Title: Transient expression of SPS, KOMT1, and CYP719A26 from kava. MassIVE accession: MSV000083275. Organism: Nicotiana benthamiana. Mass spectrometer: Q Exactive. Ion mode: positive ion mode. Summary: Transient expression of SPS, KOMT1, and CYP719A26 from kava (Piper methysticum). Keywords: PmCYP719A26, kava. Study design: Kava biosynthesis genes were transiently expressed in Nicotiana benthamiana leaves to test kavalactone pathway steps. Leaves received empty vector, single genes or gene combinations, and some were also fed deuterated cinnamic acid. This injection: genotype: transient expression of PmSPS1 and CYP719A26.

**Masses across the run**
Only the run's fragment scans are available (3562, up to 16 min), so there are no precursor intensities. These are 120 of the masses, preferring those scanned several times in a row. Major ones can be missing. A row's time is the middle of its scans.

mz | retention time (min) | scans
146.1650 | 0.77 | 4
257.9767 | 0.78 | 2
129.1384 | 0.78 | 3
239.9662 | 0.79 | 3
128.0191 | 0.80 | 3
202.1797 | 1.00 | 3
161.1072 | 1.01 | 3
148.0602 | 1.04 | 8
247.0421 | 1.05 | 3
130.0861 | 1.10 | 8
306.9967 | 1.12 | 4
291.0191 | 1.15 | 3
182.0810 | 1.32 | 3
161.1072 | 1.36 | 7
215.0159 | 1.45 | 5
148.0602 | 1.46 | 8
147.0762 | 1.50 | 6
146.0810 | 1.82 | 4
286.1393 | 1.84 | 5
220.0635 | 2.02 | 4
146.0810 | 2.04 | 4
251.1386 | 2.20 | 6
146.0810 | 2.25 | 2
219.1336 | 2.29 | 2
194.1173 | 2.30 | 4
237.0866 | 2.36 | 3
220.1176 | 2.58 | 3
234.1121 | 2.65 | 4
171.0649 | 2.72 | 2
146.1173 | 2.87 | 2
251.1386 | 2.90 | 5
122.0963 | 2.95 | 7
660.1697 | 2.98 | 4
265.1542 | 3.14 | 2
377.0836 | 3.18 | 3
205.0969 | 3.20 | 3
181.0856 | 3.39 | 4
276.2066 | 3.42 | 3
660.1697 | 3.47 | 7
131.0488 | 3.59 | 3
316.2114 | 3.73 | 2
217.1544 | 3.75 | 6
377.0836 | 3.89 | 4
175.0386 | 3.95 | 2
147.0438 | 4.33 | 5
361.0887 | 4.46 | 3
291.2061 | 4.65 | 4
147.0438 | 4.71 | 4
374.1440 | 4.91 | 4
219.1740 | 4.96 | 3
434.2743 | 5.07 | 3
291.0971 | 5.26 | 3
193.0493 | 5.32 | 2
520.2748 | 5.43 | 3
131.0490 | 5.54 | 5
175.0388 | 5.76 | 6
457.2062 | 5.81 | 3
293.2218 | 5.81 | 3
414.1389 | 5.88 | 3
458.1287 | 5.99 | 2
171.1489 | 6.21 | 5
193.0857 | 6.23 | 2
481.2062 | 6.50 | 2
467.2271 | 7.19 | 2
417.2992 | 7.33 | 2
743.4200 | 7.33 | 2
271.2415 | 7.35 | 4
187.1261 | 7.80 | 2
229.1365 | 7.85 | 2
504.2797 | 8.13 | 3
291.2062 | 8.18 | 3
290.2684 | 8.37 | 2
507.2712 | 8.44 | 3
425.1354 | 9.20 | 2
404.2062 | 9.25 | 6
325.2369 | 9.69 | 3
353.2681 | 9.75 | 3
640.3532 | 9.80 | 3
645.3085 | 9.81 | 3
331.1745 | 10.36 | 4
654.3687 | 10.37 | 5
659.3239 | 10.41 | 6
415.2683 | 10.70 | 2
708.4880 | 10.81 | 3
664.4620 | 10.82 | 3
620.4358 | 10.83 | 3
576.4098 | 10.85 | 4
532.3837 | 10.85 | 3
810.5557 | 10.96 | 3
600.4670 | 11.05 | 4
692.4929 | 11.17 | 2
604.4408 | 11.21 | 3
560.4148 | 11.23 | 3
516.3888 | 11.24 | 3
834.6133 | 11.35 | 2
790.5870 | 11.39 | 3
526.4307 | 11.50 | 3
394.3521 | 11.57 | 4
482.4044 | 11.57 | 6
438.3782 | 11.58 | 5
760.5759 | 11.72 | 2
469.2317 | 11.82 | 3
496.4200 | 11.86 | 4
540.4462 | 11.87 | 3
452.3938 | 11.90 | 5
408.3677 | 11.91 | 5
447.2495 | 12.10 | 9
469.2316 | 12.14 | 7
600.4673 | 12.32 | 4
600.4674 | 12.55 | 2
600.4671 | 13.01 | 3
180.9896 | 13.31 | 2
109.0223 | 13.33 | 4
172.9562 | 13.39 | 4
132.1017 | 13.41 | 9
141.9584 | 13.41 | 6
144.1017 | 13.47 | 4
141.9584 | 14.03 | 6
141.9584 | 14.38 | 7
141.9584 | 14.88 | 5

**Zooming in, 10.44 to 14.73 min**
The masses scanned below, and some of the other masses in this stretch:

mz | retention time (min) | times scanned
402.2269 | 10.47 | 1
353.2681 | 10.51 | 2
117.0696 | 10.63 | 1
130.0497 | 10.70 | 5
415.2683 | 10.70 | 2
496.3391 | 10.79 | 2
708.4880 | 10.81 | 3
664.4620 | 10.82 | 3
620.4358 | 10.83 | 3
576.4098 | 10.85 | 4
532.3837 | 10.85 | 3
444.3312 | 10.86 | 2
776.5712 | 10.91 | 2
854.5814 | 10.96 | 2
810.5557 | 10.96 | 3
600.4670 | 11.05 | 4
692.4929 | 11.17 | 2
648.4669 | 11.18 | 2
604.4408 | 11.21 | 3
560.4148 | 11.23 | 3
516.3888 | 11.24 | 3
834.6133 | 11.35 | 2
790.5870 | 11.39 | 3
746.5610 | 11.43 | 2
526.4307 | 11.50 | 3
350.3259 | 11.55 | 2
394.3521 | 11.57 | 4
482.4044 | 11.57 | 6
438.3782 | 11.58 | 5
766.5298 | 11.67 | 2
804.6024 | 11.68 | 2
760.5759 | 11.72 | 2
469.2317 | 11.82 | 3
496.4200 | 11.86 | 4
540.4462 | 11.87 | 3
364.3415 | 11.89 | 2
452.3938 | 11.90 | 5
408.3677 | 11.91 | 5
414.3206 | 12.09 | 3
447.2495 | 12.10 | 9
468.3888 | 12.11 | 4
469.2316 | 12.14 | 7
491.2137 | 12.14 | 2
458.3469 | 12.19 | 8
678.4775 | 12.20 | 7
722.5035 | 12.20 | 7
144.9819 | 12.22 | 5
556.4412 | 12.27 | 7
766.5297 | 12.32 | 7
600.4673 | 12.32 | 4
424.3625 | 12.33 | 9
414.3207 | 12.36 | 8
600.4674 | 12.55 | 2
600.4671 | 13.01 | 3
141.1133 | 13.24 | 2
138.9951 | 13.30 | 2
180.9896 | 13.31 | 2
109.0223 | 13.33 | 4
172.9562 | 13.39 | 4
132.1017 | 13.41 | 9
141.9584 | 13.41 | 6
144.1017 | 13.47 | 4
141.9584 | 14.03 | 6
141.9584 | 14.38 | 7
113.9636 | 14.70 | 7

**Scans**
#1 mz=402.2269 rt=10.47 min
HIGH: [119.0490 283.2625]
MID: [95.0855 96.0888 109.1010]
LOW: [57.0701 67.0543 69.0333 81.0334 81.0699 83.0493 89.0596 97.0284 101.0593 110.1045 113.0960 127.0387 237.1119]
Fragments with one fitting formula: 109.1010 C8H13+, 97.0284 C5H5O2+, 95.0855 C7H11+.

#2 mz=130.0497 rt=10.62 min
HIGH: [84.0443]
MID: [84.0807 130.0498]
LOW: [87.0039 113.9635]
Likely formula C5H7NO3 ([M+H]+, ion C5H8NO3+). (p = 0.88).
Peak formulas, by exact mass: 84.0443: C4H6NO+ (loss of CH2O2); 130.0498: C5H8NO3+ (precursor)
Candidates for C5H7NO3 [M+H]+, with the chance of each: Pyroglutamic acid, O=C1CCC(C(=O)O)N1 0.11; something else 0.89

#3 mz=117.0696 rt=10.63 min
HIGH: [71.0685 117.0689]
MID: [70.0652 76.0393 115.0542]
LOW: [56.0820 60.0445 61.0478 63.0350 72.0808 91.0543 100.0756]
Fragments with one fitting formula: 115.0542 C9H7+.

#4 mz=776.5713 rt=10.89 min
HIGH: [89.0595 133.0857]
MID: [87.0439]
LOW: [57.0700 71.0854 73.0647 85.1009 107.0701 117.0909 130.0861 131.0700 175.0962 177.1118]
Tentative composition C38H82NO14+. (p = 0.50). Likely class: Organooxygen compounds.
Peak formulas, by exact mass: 87.0439: C4H7O2+; 89.0595: C4H9O2+; 133.0857: C6H13O3+; 177.1118: C8H17O4+
Candidates for C38H78O14 [M+NH4]+, with the chance of each: CCCCCCCCCCCCOCCOCCOCCOCCOCCOCCOCCOCCOCCOCCOCCOCCOCCO 0.42; something else 0.58

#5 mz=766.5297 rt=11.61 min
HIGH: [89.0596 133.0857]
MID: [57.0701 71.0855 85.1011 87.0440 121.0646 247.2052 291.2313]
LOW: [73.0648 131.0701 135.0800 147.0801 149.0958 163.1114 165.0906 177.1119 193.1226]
Tentatively CCCCCCCCCc1ccc(OCCOCCOCCOCCOCCOCCOCCOCCOCCOCCOCCOCCO)cc1 or a related isomer (C39H72O13, [M+NH4]+). (p = 0.53). Likely class: Phenol ethers.
Peak formulas, by exact mass: 57.0701: C4H9+; 71.0855: C5H11+; 85.1011: C6H13+; 87.0440: C4H7O2+; 89.0596: C4H9O2+; 121.0646: C8H9O+; 131.0701: C6H11O3+; 133.0857: C6H13O3+; 147.0801: C10H11O+; 149.0958: C10H13O+; 165.0906: C10H13O2+; 177.1119: C8H17O4+; 247.2052: C17H27O+; 291.2313: C19H31O2+
Candidates for C39H72O13 [M+NH4]+, with the chance of each: CCCCCCCCCc1ccc(OCCOCCOCCOCCOCCOCCOCCOCCOCCOCCOCCOCCO)cc1 0.30; CCCCCCC(C)(C)c1ccc(OCCOCCOCCOCCOCCOCCOCCOCCOCCOCCOCCOCCO)cc1 0.10; CCC(C)CCC(CC)c1ccc(OCCOCCOCCOCCOCCOCCOCCOCCOCCOCCOCCOCCO)cc1 0.06; CCCCC(CCCC)c1ccc(OCCOCCOCCOCCOCCOCCOCCOCCOCCOCCOCCOCCO)cc1 0.03; something else 0.51

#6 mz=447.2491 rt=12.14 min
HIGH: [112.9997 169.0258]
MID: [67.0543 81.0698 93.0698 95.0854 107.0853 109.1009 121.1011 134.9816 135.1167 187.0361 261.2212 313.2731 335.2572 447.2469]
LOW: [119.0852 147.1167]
Tentative composition C22H40O7P+. (p = 0.58).
Peak formulas, by exact mass: 67.0543: C5H7+; 81.0698: C6H9+; 93.0698: C7H9+; 95.0854: C7H11+; 107.0853: C8H11+; 109.1009: C8H13+; 112.9997: CH6O4P+; 119.0852: C9H11+; 121.1011: C9H13+; 135.1167: C10H15+; 147.1167: C11H15+; 169.0258: C4H10O5P+; 187.0361: C4H12O6P+; 261.2212: C18H29O+; 313.2731: C19H37O3+; 335.2572: C21H35O3+; 447.2469: C22H40O7P+ (precursor)
Candidates for C22H39O7P [M+H]+, with the chance of each: CCC=CCC=CCC=CCCCCCCCC(=O)OCC(O)COP(=O)(O)OC (in silico) 0.15; something else 0.85

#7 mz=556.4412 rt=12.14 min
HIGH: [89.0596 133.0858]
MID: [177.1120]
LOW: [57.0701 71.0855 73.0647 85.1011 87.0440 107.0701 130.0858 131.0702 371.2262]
[M+NH4]+ of C28H58O9; probably Octaethylene glycol monododecyl ether, CCCCCCCCCCCCOCCOCCOCCOCCOCCOCCOCCOCCO or a near isomer. (p = 0.71). Likely class: Organooxygen compounds.
Peak formulas, by exact mass: 87.0440: C4H7O2+; 89.0596: C4H9O2+; 133.0858: C6H13O3+; 177.1120: C8H17O4+

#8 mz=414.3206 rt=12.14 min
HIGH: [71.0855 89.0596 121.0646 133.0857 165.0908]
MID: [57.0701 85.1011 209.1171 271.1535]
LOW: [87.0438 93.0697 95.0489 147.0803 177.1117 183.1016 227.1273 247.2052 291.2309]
Tentatively nonoxynol 4, CCCCCCCCCc1ccc(OCCOCCOCCOCCO)cc1 or a related isomer (C23H40O5, [M+NH4]+). (p = 0.51).
Peak formulas, by exact mass: 57.0701: C4H9+; 71.0855: C5H11+; 85.1011: C6H13+; 93.0697: C7H9+; 121.0646: C8H9O+; 147.0803: C10H11O+; 165.0908: C10H13O2+; 183.1016: C10H15O3+; 209.1171: C12H17O3+; 271.1535: C14H23O5+

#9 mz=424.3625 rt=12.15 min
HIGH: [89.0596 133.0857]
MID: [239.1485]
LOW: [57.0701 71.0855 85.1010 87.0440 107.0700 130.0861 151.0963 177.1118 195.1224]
[M+NH4]+ of C22H46O6; probably Laureth-5, CCCCCCCCCCCCOCCOCCOCCOCCOCCO or a near isomer. (p = 0.77). Likely class: Organooxygen compounds.
Peak formulas, by exact mass: 57.0701: C4H9+; 71.0855: C5H11+; 151.0963: C6H15O4+; 195.1224: C8H19O5+; 239.1485: C10H23O6+
Candidates for C22H46O6 [M+NH4]+, with the chance of each: Laureth-5, CCCCCCCCCCCCOCCOCCOCCOCCOCCO 0.49; CCCCCCCCCCC(C)OCCOCCOCCOCCOCCO 0.17; CCCCCCCCCC(CC)OCCOCCOCCOCCOCCO 0.09; CCCCCCCC(CCCC)OCCOCCOCCOCCOCCO 0.04; something else 0.21

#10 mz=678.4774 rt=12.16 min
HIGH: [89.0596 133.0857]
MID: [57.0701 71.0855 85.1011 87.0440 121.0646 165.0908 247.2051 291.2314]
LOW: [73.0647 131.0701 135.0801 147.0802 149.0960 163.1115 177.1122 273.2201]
Likely formula C35H64O11 ([M+NH4]+, ion C35H68NO11+). (p = 0.99). Likely class: Phenol ethers.
Peak formulas, by exact mass: 57.0701: C4H9+; 71.0855: C5H11+; 85.1011: C6H13+; 87.0440: C4H7O2+; 89.0596: C4H9O2+; 121.0646: C8H9O+; 133.0857: C6H13O3+; 147.0802: C10H11O+; 149.0960: C10H13O+; 163.1115: C11H15O+; 165.0908: C10H13O2+; 177.1122: C8H17O4+; 247.2051: C17H27O+; 291.2314: C19H31O2+
Candidates for C35H64O11 [M+NH4]+, with the chance of each: CCCCCCCCCc1ccc(OCCOCCOCCOCCOCCOCCOCCOCCOCCOCCO)cc1 0.29; CCCCCCC(C)(C)c1ccc(OCCOCCOCCOCCOCCOCCOCCOCCOCCOCCO)cc1 0.14; CC(C)C(C)CC(C)(C)c1ccc(OCCOCCOCCOCCOCCOCCOCCOCCOCCOCCO)cc1 0.06; CC(C)CCCCCCc1ccc(OCCOCCOCCOCCOCCOCCOCCOCCOCCOCCO)cc1 0.03; something else 0.48

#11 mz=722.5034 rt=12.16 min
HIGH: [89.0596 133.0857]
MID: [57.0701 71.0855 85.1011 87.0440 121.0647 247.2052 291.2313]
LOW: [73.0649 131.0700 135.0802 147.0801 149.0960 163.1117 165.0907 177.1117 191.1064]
Tentatively CCCCCCCCCc1ccc(OCCOCCOCCOCCOCCOCCOCCOCCOCCOCCOCCO)cc1 or a related isomer (C37H68O12, [M+NH4]+). (p = 0.53). Likely class: Phenol ethers.
Peak formulas, by exact mass: 57.0701: C4H9+; 71.0855: C5H11+; 85.1011: C6H13+; 87.0440: C4H7O2+; 89.0596: C4H9O2+; 121.0647: C8H9O+; 131.0700: C6H11O3+; 133.0857: C6H13O3+; 147.0801: C10H11O+; 149.0960: C10H13O+; 165.0907: C10H13O2+; 177.1117: C8H17O4+; 247.2052: C17H27O+; 291.2313: C19H31O2+
Candidates for C37H68O12 [M+NH4]+, with the chance of each: CCCCCCCCCc1ccc(OCCOCCOCCOCCOCCOCCOCCOCCOCCOCCOCCO)cc1 0.37; CCCCCCC(C)(C)c1ccc(OCCOCCOCCOCCOCCOCCOCCOCCOCCOCCOCCO)cc1 0.11; CCC(C)CCC(CC)c1ccc(OCCOCCOCCOCCOCCOCCOCCOCCOCCOCCOCCO)cc1 0.06; something else 0.46

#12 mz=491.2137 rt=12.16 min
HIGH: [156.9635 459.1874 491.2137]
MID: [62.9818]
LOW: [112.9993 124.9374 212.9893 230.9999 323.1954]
Neutral losses: CH4O to 459.1874. Formula candidates: C24H35N4O3S2+, score 0.09.

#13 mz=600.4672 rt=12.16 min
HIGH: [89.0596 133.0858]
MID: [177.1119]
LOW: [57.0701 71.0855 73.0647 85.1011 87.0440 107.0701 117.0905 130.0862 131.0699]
[M+NH4]+ of C30H62O10; probably Polidocanol, CCCCCCCCCCCCOCCOCCOCCOCCOCCOCCOCCOCCOCCO or a near isomer. (p = 0.86). Likely class: Organooxygen compounds.
Peak formulas, by exact mass: 87.0440: C4H7O2+; 89.0596: C4H9O2+; 133.0858: C6H13O3+; 177.1119: C8H17O4+

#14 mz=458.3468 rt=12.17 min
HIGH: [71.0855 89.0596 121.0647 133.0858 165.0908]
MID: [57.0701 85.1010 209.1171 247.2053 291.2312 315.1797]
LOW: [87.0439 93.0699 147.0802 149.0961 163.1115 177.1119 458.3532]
Tentatively CCCCCCCCCc1ccc(OCCOCCOCCOCCOCCO)cc1 or a related isomer (C25H44O6, [M+NH4]+). (p = 0.51). Likely class: Benzene and substituted derivatives.
Peak formulas, by exact mass: 57.0701: C4H9+; 71.0855: C5H11+; 85.1010: C6H13+; 87.0439: C4H7O2+; 121.0647: C8H9O+; 147.0802: C10H11O+; 165.0908: C10H13O2+; 209.1171: C12H17O3+; 247.2053: C17H27O+; 315.1797: C16H27O6+
Candidates for C25H44O6 [M+NH4]+, with the chance of each: CCCCCCCCCc1ccc(OCCOCCOCCOCCOCCO)cc1 0.17; CCCCCCC(C)(C)c1ccc(OCCOCCOCCOCCOCCO)cc1 0.13; something else 0.70

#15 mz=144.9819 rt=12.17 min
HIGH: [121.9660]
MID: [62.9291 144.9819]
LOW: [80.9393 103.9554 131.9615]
Likely inorganic or metal-containing ion. (p = 0.80)

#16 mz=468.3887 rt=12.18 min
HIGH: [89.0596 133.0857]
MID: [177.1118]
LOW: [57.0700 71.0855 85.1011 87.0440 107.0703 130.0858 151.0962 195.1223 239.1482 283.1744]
Likely formula C24H50O7 ([M+NH4]+, ion C24H54NO7+). (p = 0.83). Likely class: Organooxygen compounds.
Peak formulas, by exact mass: 283.1744: C12H27O7+
Candidates for C24H50O7 [M+NH4]+, with the chance of each: Hexaethylene glycol monododecyl ether, CCCCCCCCCCCCOCCOCCOCCOCCOCCOCCO 0.38; CCCCCCCCCCC(C)OCCOCCOCCOCCOCCOCCO (in silico) 0.05; something else 0.57

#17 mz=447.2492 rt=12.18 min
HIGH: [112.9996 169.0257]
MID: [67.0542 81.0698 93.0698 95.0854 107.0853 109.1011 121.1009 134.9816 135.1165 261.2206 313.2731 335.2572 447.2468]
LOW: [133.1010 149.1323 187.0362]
Tentative composition C22H40O7P+. (p = 0.58).
Peak formulas, by exact mass: 67.0542: C5H7+; 81.0698: C6H9+; 93.0698: C7H9+; 95.0854: C7H11+; 107.0853: C8H11+; 109.1011: C8H13+; 112.9996: CH6O4P+; 121.1009: C9H13+; 133.1010: C10H13+; 135.1165: C10H15+; 149.1323: C11H17+; 169.0257: C4H10O5P+; 187.0362: C4H12O6P+; 261.2206: C18H29O+; 313.2731: C19H37O3+; 335.2572: C21H35O3+; 447.2468: C22H40O7P+ (precursor)
Candidates for C22H39O7P [M+H]+, with the chance of each: CCC=CCC=CCC=CCCCCCCCC(=O)OCC(O)COP(=O)(O)OC (in silico) 0.15; something else 0.85

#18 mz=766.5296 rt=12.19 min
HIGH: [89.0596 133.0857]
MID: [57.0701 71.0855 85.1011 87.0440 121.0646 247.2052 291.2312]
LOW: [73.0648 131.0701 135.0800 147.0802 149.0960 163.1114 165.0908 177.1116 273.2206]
Tentatively CCCCCCCCCc1ccc(OCCOCCOCCOCCOCCOCCOCCOCCOCCOCCOCCOCCO)cc1 or a related isomer (C39H72O13, [M+NH4]+). (p = 0.53). Likely class: Phenol ethers.
Peak formulas, by exact mass: 57.0701: C4H9+; 71.0855: C5H11+; 85.1011: C6H13+; 87.0440: C4H7O2+; 89.0596: C4H9O2+; 121.0646: C8H9O+; 131.0701: C6H11O3+; 133.0857: C6H13O3+; 147.0802: C10H11O+; 149.0960: C10H13O+; 165.0908: C10H13O2+; 177.1116: C8H17O4+; 247.2052: C17H27O+; 291.2312: C19H31O2+
Candidates for C39H72O13 [M+NH4]+, with the chance of each: CCCCCCCCCc1ccc(OCCOCCOCCOCCOCCOCCOCCOCCOCCOCCOCCOCCO)cc1 0.30; CCCCCCC(C)(C)c1ccc(OCCOCCOCCOCCOCCOCCOCCOCCOCCOCCOCCOCCO)cc1 0.10; CCC(C)CCC(CC)c1ccc(OCCOCCOCCOCCOCCOCCOCCOCCOCCOCCOCCOCCO)cc1 0.06; CCCCC(CCCC)c1ccc(OCCOCCOCCOCCOCCOCCOCCOCCOCCOCCOCCOCCO)cc1 0.03; something else 0.51

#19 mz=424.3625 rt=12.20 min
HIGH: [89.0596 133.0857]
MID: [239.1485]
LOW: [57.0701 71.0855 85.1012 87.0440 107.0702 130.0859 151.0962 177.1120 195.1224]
[M+NH4]+ of C22H46O6; probably Laureth-5, CCCCCCCCCCCCOCCOCCOCCOCCOCCO or a near isomer. (p = 0.77). Likely class: Organooxygen compounds.
Peak formulas, by exact mass: 57.0701: C4H9+; 71.0855: C5H11+; 85.1012: C6H13+; 151.0962: C6H15O4+; 195.1224: C8H19O5+; 239.1485: C10H23O6+
Candidates for C22H46O6 [M+NH4]+, with the chance of each: Laureth-5, CCCCCCCCCCCCOCCOCCOCCOCCOCCO 0.49; CCCCCCCCCCC(C)OCCOCCOCCOCCOCCO 0.17; CCCCCCCCCC(CC)OCCOCCOCCOCCOCCO 0.09; CCCCCCCC(CCCC)OCCOCCOCCOCCOCCO 0.04; something else 0.21

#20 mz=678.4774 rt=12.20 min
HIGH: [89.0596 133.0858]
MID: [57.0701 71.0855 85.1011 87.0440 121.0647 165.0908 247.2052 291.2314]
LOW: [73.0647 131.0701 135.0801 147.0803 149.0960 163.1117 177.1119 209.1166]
Likely formula C35H64O11 ([M+NH4]+, ion C35H68NO11+). (p = 0.99). Likely class: Phenol ethers.
Peak formulas, by exact mass: 57.0701: C4H9+; 71.0855: C5H11+; 85.1011: C6H13+; 87.0440: C4H7O2+; 89.0596: C4H9O2+; 121.0647: C8H9O+; 133.0858: C6H13O3+; 147.0803: C10H11O+; 149.0960: C10H13O+; 165.0908: C10H13O2+; 177.1119: C8H17O4+; 247.2052: C17H27O+; 291.2314: C19H31O2+
Candidates for C35H64O11 [M+NH4]+, with the chance of each: CCCCCCCCCc1ccc(OCCOCCOCCOCCOCCOCCOCCOCCOCCOCCO)cc1 0.29; CCCCCCC(C)(C)c1ccc(OCCOCCOCCOCCOCCOCCOCCOCCOCCOCCO)cc1 0.14; CC(C)C(C)CC(C)(C)c1ccc(OCCOCCOCCOCCOCCOCCOCCOCCOCCOCCO)cc1 0.06; CC(C)CCCCCCc1ccc(OCCOCCOCCOCCOCCOCCOCCOCCOCCOCCO)cc1 0.03; something else 0.48

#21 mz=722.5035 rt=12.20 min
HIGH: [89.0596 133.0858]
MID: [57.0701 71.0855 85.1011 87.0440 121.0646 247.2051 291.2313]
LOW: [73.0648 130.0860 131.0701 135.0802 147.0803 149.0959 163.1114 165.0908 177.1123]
Tentatively CCCCCCCCCc1ccc(OCCOCCOCCOCCOCCOCCOCCOCCOCCOCCOCCO)cc1 or a related isomer (C37H68O12, [M+NH4]+). (p = 0.53). Likely class: Phenol ethers.
Peak formulas, by exact mass: 57.0701: C4H9+; 71.0855: C5H11+; 85.1011: C6H13+; 87.0440: C4H7O2+; 89.0596: C4H9O2+; 121.0646: C8H9O+; 131.0701: C6H11O3+; 133.0858: C6H13O3+; 147.0803: C10H11O+; 149.0959: C10H13O+; 165.0908: C10H13O2+; 177.1123: C8H17O4+; 247.2051: C17H27O+; 291.2313: C19H31O2+
Candidates for C37H68O12 [M+NH4]+, with the chance of each: CCCCCCCCCc1ccc(OCCOCCOCCOCCOCCOCCOCCOCCOCCOCCOCCO)cc1 0.37; CCCCCCC(C)(C)c1ccc(OCCOCCOCCOCCOCCOCCOCCOCCOCCOCCOCCO)cc1 0.11; CCC(C)CCC(CC)c1ccc(OCCOCCOCCOCCOCCOCCOCCOCCOCCOCCOCCO)cc1 0.06; something else 0.46

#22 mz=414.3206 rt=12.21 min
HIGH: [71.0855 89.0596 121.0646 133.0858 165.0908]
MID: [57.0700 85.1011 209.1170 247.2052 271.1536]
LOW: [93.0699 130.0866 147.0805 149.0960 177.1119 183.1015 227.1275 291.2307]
Tentatively nonoxynol 4, CCCCCCCCCc1ccc(OCCOCCOCCOCCO)cc1 or a related isomer (C23H40O5, [M+NH4]+). (p = 0.51).
Peak formulas, by exact mass: 57.0700: C4H9+; 71.0855: C5H11+; 85.1011: C6H13+; 93.0699: C7H9+; 121.0646: C8H9O+; 147.0805: C10H11O+; 165.0908: C10H13O2+; 183.1015: C10H15O3+; 209.1170: C12H17O3+; 227.1275: C12H19O4+; 271.1536: C14H23O5+

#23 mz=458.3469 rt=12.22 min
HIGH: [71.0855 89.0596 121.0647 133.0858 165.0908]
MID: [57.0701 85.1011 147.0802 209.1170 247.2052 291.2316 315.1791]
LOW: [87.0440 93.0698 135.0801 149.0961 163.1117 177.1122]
Tentatively CCCCCCCCCc1ccc(OCCOCCOCCOCCOCCO)cc1 or a related isomer (C25H44O6, [M+NH4]+). (p = 0.51). Likely class: Benzene and substituted derivatives.
Peak formulas, by exact mass: 57.0701: C4H9+; 71.0855: C5H11+; 85.1011: C6H13+; 87.0440: C4H7O2+; 93.0698: C7H9+; 121.0647: C8H9O+; 147.0802: C10H11O+; 165.0908: C10H13O2+; 209.1170: C12H17O3+; 247.2052: C17H27O+; 315.1791: C16H27O6+
Candidates for C25H44O6 [M+NH4]+, with the chance of each: CCCCCCCCCc1ccc(OCCOCCOCCOCCOCCO)cc1 0.17; CCCCCCC(C)(C)c1ccc(OCCOCCOCCOCCOCCO)cc1 0.13; something else 0.70

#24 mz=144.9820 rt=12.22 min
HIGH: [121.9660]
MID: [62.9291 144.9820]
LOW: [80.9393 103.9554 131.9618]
Likely inorganic or metal-containing ion. (p = 0.80)

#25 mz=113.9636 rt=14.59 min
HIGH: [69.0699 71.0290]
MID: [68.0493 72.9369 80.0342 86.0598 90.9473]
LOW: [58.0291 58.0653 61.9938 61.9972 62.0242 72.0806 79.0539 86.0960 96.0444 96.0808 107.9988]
Likely iron adduct ion: FeC2H4NO+. A better scan would help confirm this. (p = 0.95)

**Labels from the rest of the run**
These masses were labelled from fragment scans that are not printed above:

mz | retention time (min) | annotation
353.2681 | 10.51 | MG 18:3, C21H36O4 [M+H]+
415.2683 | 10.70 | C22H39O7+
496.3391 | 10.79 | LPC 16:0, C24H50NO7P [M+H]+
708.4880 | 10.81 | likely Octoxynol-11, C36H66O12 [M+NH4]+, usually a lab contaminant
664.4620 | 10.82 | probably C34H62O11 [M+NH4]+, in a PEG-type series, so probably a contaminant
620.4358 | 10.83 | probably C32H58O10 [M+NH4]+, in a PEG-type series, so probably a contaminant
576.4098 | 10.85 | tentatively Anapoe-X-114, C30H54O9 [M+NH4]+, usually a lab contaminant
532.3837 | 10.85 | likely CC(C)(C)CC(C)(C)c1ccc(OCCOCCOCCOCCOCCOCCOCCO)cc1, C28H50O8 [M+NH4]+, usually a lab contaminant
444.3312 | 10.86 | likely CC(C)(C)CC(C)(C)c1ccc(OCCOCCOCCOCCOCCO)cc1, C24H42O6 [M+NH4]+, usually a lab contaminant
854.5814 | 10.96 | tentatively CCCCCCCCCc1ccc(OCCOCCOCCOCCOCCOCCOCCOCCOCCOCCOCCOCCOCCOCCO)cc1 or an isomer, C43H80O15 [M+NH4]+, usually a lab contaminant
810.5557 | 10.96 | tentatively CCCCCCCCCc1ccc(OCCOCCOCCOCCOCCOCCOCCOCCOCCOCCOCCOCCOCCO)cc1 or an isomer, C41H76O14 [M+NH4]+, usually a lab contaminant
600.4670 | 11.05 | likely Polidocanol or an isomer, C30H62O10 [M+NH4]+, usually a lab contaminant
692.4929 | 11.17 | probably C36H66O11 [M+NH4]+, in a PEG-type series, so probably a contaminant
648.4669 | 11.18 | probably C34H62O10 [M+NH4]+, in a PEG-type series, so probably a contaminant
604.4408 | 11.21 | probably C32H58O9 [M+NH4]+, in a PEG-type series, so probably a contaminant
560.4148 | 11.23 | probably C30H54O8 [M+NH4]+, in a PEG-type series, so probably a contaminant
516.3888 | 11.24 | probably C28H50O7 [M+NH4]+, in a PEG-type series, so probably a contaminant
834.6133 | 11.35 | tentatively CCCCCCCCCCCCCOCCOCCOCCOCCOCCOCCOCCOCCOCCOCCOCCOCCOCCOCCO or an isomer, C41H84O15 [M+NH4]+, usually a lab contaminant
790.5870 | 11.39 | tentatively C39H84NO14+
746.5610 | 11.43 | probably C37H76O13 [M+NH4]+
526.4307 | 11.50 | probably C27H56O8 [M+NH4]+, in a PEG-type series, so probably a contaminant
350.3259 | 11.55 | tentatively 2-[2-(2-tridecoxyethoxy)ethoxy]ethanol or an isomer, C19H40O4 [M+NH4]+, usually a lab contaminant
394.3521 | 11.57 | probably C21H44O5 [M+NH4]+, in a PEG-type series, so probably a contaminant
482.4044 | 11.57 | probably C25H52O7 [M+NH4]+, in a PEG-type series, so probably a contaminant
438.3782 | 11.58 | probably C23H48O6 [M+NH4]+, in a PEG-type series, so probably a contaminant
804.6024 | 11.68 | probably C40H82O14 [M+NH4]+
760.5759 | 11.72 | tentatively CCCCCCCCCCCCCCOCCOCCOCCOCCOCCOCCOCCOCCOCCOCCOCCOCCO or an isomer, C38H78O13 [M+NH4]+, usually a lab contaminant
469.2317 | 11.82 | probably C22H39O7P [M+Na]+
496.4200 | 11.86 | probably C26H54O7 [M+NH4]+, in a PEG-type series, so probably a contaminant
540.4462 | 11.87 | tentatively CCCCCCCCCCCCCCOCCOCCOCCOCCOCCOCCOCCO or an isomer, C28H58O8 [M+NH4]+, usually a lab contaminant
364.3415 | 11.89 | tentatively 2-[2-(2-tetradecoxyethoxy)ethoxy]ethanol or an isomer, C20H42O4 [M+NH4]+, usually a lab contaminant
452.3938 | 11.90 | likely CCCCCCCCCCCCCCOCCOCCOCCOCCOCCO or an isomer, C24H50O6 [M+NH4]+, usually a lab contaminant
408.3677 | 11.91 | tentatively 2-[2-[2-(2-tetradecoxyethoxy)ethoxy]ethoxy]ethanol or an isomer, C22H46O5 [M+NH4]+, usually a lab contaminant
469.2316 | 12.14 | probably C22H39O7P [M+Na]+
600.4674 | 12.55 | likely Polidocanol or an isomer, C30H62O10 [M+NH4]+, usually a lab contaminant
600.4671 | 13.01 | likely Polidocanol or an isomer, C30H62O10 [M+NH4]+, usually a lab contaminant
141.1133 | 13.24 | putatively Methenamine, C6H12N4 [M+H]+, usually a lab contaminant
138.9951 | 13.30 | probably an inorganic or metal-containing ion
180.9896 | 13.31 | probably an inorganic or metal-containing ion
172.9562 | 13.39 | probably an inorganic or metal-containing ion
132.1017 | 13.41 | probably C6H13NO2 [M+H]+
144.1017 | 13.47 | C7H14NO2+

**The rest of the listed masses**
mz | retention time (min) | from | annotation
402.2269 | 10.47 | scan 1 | unassigned
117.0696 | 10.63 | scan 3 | unassigned
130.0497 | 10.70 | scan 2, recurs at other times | probably C5H7NO3 [M+H]+ (perhaps background, or a peak's tail)
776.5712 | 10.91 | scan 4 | tentatively C38H82NO14+
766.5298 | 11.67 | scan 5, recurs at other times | tentatively CCCCCCCCCc1ccc(OCCOCCOCCOCCOCCOCCOCCOCCOCCOCCOCCOCCO)cc1 or an isomer, C39H72O13 [M+NH4]+, usually a lab contaminant (perhaps background, or a peak's tail)
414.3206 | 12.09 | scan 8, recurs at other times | tentatively nonoxynol 4 or an isomer, C23H40O5 [M+NH4]+, usually a lab contaminant (perhaps background, or a peak's tail)
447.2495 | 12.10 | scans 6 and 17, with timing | probably [M+H]+ of the molecule that gives 469.2316 (C22H39O7P)
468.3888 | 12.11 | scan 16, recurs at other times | probably C24H50O7 [M+NH4]+ (perhaps background, or a peak's tail)
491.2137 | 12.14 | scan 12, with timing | probably [M+2Na-H]+ of the molecule that gives 469.2316 (C22H39O7P)
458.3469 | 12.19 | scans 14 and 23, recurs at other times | tentatively CCCCCCCCCc1ccc(OCCOCCOCCOCCOCCO)cc1 or an isomer, C25H44O6 [M+NH4]+, usually a lab contaminant (perhaps background, or a peak's tail)
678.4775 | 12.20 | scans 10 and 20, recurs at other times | probably C35H64O11 [M+NH4]+ (perhaps background, or a peak's tail)
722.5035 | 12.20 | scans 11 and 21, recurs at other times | tentatively CCCCCCCCCc1ccc(OCCOCCOCCOCCOCCOCCOCCOCCOCCOCCOCCO)cc1 or an isomer, C37H68O12 [M+NH4]+, usually a lab contaminant (perhaps background, or a peak's tail)
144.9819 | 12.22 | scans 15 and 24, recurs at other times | probably an inorganic or metal-containing ion (perhaps background, or a peak's tail)
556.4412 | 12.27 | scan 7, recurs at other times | likely Octaethylene glycol monododecyl ether or an isomer, C28H58O9 [M+NH4]+, usually a lab contaminant (perhaps background, or a peak's tail)
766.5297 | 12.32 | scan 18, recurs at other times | tentatively CCCCCCCCCc1ccc(OCCOCCOCCOCCOCCOCCOCCOCCOCCOCCOCCOCCO)cc1 or an isomer, C39H72O13 [M+NH4]+, usually a lab contaminant (perhaps background, or a peak's tail)
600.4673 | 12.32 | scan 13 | likely Polidocanol or an isomer, C30H62O10 [M+NH4]+, usually a lab contaminant
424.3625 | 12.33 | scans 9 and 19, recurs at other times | likely Laureth-5 or an isomer, C22H46O6 [M+NH4]+, usually a lab contaminant (perhaps background, or a peak's tail)
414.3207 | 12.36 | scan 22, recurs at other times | tentatively nonoxynol 4 or an isomer, C23H40O5 [M+NH4]+, usually a lab contaminant (perhaps background, or a peak's tail)
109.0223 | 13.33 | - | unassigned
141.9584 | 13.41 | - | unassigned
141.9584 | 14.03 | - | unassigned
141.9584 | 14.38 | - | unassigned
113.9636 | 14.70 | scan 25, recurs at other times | probably an iron adduct ion (perhaps background, or a peak's tail)

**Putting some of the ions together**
- At 12.14 min, 3 masses probably come from one molecule, C22H39O7P: 469.2316 [M+Na]+, 447.2495 [M+H]+ and 491.2137 [M+2Na-H]+.